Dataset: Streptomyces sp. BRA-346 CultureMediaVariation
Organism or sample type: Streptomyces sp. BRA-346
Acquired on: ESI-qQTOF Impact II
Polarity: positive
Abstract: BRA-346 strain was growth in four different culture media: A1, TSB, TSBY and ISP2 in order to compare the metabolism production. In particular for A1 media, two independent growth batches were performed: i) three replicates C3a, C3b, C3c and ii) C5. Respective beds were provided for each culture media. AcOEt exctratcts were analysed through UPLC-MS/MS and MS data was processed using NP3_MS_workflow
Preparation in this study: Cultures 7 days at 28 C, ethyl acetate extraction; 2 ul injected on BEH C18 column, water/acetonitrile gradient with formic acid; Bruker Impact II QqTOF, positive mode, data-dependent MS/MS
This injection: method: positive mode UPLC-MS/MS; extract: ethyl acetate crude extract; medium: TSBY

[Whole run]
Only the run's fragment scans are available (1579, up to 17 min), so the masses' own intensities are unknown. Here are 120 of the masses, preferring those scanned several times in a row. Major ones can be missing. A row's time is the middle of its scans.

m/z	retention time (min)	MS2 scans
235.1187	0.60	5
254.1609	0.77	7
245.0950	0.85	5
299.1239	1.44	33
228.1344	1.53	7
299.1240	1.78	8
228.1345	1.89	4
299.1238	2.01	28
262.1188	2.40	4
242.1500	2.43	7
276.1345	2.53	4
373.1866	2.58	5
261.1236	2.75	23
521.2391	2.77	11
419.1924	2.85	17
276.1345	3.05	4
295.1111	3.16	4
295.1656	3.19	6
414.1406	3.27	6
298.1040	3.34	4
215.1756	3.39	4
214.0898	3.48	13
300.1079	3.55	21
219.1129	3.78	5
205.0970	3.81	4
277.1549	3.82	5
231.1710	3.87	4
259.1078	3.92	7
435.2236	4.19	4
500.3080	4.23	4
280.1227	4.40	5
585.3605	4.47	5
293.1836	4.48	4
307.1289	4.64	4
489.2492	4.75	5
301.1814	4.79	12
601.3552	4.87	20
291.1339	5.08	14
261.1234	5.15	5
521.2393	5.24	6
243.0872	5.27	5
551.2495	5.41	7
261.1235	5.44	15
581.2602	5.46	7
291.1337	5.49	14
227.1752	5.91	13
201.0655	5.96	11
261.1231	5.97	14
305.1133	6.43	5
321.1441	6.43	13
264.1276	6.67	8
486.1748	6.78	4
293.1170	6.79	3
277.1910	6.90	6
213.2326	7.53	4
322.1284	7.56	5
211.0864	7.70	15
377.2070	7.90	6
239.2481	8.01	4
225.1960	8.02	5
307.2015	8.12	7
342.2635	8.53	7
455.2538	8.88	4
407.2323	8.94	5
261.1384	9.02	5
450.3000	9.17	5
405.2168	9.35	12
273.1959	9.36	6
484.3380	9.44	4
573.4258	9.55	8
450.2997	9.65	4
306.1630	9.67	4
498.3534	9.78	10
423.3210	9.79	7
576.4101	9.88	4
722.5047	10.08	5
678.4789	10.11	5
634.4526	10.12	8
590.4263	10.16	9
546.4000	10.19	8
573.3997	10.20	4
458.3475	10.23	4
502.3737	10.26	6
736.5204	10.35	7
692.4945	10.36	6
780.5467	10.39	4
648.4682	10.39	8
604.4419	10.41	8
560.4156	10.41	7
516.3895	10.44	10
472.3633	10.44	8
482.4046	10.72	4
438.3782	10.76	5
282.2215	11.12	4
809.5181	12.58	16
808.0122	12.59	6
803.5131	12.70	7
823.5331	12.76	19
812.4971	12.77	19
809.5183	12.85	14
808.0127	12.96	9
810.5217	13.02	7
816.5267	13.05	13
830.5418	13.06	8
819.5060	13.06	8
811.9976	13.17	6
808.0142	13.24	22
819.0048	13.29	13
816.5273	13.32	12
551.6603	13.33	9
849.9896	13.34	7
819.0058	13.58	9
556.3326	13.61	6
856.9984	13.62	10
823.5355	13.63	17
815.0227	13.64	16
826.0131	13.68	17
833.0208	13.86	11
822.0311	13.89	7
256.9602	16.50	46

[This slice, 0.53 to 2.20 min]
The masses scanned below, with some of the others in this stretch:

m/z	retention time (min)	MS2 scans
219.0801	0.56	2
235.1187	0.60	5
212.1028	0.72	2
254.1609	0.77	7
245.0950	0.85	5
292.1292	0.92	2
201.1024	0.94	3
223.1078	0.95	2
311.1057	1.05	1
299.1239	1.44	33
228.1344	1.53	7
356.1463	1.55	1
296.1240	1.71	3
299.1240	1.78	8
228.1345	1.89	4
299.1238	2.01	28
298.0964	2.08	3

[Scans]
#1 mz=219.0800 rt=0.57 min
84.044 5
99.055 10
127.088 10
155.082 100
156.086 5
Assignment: Ion C8H15N2O3S+, likely [M+H]+ of C8H14N2O3S; structure open. Class: Carboxylic acids and derivatives.
Candidates for C8H14N2O3S [M+H]+, with the chance of each:
  0.10 CC1NC(=O)C(CC[S+](C)[O-])NC1=O (in silico)
  0.90 not listed
Peak assignments:
  84.044 = C4H6NO+
  99.055 = C4H7N2O+
  127.088 = C6H11N2O+
  155.082 = C7H11N2O2+

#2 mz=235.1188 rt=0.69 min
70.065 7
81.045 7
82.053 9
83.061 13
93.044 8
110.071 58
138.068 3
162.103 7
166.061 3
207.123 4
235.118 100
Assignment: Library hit: Cyclo(his-pro); C11H14N4O2; [M+H]+; O=C1NC(Cc2cnc[nH]2)C(=O)N2CCCC12. A positional isomer or stereoisomer could give the same spectrum. Class: Organic acids and derivatives / Carboxylic acids and derivatives.
Peak assignments:
  70.065 = C4H8N+
  81.045 = C4H5N2+
  83.061 = C4H7N2+
  93.044 = C5H5N2+
  110.071 = C5H8N3+
  162.103 = C9H12N3+
  166.061 = C7H8N3O2+
  235.118 = precursor

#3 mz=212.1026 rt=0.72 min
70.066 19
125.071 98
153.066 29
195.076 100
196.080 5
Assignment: Ion C9H14N3O3+, likely [M+H]+ of C9H13N3O3; structure open. Class: Carboxylic acids and derivatives.
Candidates for C9H13N3O3 [M+H]+, with the chance of each:
  0.12 NC(=O)CC1NC(=O)C2CCCN2C1=O (in silico)
  0.88 not listed
Peak assignments:
  70.066 = C4H8N+
  125.071 = C6H9N2O+
  153.066 = C7H9N2O2+
  195.076 = C9H11N2O3+

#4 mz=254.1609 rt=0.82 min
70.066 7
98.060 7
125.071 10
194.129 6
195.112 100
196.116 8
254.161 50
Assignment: [M+H]+ of C11H19N5O2; a weak lead is Verpacamide A, NC(N)=NCCCC1NC(=O)C2CCCN2C1=O or something close to it. Class: Carboxylic acids and derivatives.
Peak assignments:
  70.066 = C4H8N+
  98.060 = C5H8NO+
  125.071 = C6H9N2O+
  194.129 = C10H16N3O+
  195.112 = C10H15N2O2+
  254.161 = precursor

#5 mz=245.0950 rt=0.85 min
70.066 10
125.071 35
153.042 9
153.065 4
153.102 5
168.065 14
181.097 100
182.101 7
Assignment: Ion C10H17N2O3S+, likely [M+H]+ of C10H16N2O3S; structure open.
Candidates for C10H16N2O3S [M+H]+, with the chance of each:
  0.21 Cyclo(L-Pro-OMet), C[S+]([O-])CCC1NC(=O)C2CCCN2C1=O
  0.79 not listed
Peak assignments:
  70.066 = C4H8N+
  125.071 = C6H9N2O+
  153.102 = C8H13N2O+
  168.065 = C8H10NO3+
  181.097 = C9H13N2O2+

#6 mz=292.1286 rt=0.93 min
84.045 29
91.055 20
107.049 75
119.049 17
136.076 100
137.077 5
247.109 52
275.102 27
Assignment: Ion formula C14H18N3O4+; adduct and structure open. Class: Carboxylic acids and derivatives.
Candidates for C14H17N3O4 [M+H]+, with the chance of each:
  0.12 NC(=O)CCC1NC(=O)C(Cc2ccc(O)cc2)NC1=O (in silico)
  0.88 not listed
Peak assignments:
  84.045 = C4H6NO+
  91.055 = C7H7+
  107.049 = C7H7O+
  119.049 = C8H7O+
  136.076 = C8H10NO+
  247.109 = C13H15N2O3+
  275.102 = C14H15N2O4+

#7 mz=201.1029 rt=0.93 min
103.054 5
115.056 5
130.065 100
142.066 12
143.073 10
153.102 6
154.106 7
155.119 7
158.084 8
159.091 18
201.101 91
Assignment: Tentatively N-(quinolin-4-ylmethyl)acetamide, CC(=O)NCc1ccnc2ccccc12 (C12H12N2O, [M+H]+). Class: Quinolines and derivatives.
Candidates for C12H12N2O [M+H]+, with the chance of each:
  0.68 N-(quinolin-4-ylmethyl)acetamide, CC(=O)NCc1ccnc2ccccc12
  0.32 not listed
Peak assignments:
  103.054 = C8H7+
  130.065 = C9H8N+
  142.066 = C10H8N+
  143.073 = C10H9N+•
  201.101 = precursor

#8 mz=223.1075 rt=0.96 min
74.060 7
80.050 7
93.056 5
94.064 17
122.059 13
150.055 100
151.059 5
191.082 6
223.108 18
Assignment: Ion C11H15N2O3+, likely [M+H]+ of C11H14N2O3; structure open.
Peak assignments:
  74.060 = C3H8NO+
  80.050 = C5H6N+
  94.064 = C6H8N+
  122.059 = C7H8NO+
  150.055 = C8H8NO2+
  191.082 = C10H11N2O2+
  223.108 = precursor

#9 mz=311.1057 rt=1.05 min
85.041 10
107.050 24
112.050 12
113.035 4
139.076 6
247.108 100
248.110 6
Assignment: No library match. Tentative formulas, best first: C14H19N2O4S+ 0.51. If right, neutral C14H18N2O4S, [M+H]+. If C14H19N2O4S+: fragment formulas: 247.108 C13H15N2O3+, 139.076 C8H11O2+, 113.035 C4H5N2O2+, 107.050 C7H7O+, 85.041 C3H5N2O+.

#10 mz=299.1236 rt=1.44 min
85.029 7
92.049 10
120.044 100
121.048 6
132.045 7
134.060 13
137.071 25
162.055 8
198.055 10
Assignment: Ion C13H19N2O6+, likely [M+H]+ of C13H18N2O6; structure open. Class: Benzene and substituted derivatives.
Candidates for C13H18N2O6 [M+H]+, with the chance of each:
  0.19 NC(=O)c1ccccc1NC1OC(CO)C(O)C(O)C1O (in silico)
  0.81 not listed
Peak assignments:
  85.029 = C4H5O2+
  92.049 = C6H6N+
  120.044 = C7H6NO+
  132.045 = C8H6NO+
  134.060 = C8H8NO+
  137.071 = C7H9N2O+
  162.055 = C9H8NO2+
  198.055 = C12H8NO2+

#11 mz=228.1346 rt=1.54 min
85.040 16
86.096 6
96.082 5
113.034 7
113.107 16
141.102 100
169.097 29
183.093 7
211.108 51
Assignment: Ion C10H18N3O3+, likely [M+H]+ of C10H17N3O3; structure open. Class: Carboxylic acids and derivatives.
Candidates for C10H17N3O3 [M+H]+, with the chance of each:
  0.39 Cordycedipeptide A, CCC(C)C1NC(=O)C(CC(N)=O)NC1=O
  0.20 CC(C)CC1NC(=O)C(CC(N)=O)NC1=O
  0.41 not listed
Peak assignments:
  85.040 = C3H5N2O+
  86.096 = C5H12N+
  113.034 = C4H5N2O2+
  113.107 = C6H13N2+
  141.102 = C7H13N2O+
  169.097 = C8H13N2O2+
  211.108 = C10H15N2O3+

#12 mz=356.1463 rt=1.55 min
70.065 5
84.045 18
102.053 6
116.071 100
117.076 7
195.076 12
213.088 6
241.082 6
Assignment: Ion C15H22N3O7+, likely [M+H]+ of C15H21N3O7; structure open.
Candidates, with the chance of each:
  0.18 Glu-Glu-Pro, NC(CCC(=O)O)C(=O)NC(CCC(=O)O)C(=O)N1CCCC1C(=O)O as [M+H-H2O]+
  0.13 O=C(O)CCC(NC(=O)C1CCC(=O)N1)C(=O)N1CCCC1C(=O)O as [M+H]+ (in silico)
  0.69 not listed
Peak assignments:
  70.065 = C4H8N+
  84.045 = C4H6NO+
  116.071 = C5H10NO2+
  195.076 = C9H11N2O3+
  213.088 = C9H13N2O4+
  241.082 = C10H13N2O5+

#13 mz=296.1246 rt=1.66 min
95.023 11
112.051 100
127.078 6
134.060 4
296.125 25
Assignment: Ion C13H18N3O5+, likely [M+H]+ of C13H17N3O5; structure open.
Peak assignments:
  95.023 = C4H3N2O+
  112.051 = C4H6N3O+
  134.060 = C8H8NO+
  296.125 = precursor

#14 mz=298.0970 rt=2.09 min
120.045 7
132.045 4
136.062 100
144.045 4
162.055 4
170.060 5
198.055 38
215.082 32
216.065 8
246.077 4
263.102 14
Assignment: [M+H]+ of C11H15N5O3S; a weak lead is 5'-methylthioadenosine, CSCC1OC(n2cnc3c(N)ncnc32)C(O)C1O or something close to it.
Candidates for C11H15N5O3S [M+H]+, with the chance of each:
  0.15 5'-methylthioadenosine, CSCC1OC(n2cnc3c(N)ncnc32)C(O)C1O
  0.85 not listed
Peak assignments:
  120.045 = C7H6NO+
  132.045 = C8H6NO+
  136.062 = C5H6N5+
  144.045 = C9H6NO+
  162.055 = C9H8NO2+
  170.060 = C3H12N3O3S+
  263.102 = C11H13N5O3+•

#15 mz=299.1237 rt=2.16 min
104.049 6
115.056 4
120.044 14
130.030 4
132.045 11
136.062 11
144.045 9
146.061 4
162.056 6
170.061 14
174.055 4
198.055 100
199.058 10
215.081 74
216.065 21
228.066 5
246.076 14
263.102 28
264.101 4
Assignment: Ion C13H19N2O6+, likely [M+H]+ of C13H18N2O6; structure open.
Candidates for C13H18N2O6 [M+H]+, with the chance of each:
  0.17 NC(=O)c1ccccc1NCC(=O)C(O)C(O)C(O)CO (in silico)
  0.83 not listed
Peak assignments:
  104.049 = C7H6N+
  120.044 = C7H6NO+
  132.045 = C8H6NO+
  144.045 = C9H6NO+
  146.061 = C9H8NO+
  170.061 = C11H8NO+
  174.055 = C10H8NO2+
  198.055 = C12H8NO2+
  215.081 = C12H11N2O2+
  216.065 = C12H10NO3+
  228.066 = C13H10NO3+
  246.076 = C13H12NO4+
  263.102 = C13H15N2O4+

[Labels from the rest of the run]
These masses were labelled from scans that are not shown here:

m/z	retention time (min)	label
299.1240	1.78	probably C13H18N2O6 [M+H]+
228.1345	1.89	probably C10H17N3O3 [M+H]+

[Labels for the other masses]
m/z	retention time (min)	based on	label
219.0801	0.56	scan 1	probably C8H14N2O3S [M+H]+
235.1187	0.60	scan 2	putatively Cyclo(his-pro), C11H14N4O2 [M+H]+
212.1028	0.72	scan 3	probably C9H13N3O3 [M+H]+
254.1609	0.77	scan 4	tentatively Verpacamide A or an isomer, C11H19N5O2 [M+H]+
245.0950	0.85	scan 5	probably C10H16N2O3S [M+H]+
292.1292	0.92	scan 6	C14H18N3O4+
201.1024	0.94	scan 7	tentatively N-(quinolin-4-ylmethyl)acetamide, C12H12N2O [M+H]+
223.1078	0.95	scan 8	probably C11H14N2O3 [M+H]+
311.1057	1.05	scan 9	no label
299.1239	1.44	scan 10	probably C13H18N2O6 [M+H]+
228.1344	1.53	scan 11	probably C10H17N3O3 [M+H]+
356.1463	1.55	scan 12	probably C15H21N3O7 [M+H]+
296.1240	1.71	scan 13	probably C13H17N3O5 [M+H]+
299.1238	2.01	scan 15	probably C13H18N2O6 [M+H]+
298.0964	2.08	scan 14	tentatively 5'-methylthioadenosine or an isomer, C11H15N5O3S [M+H]+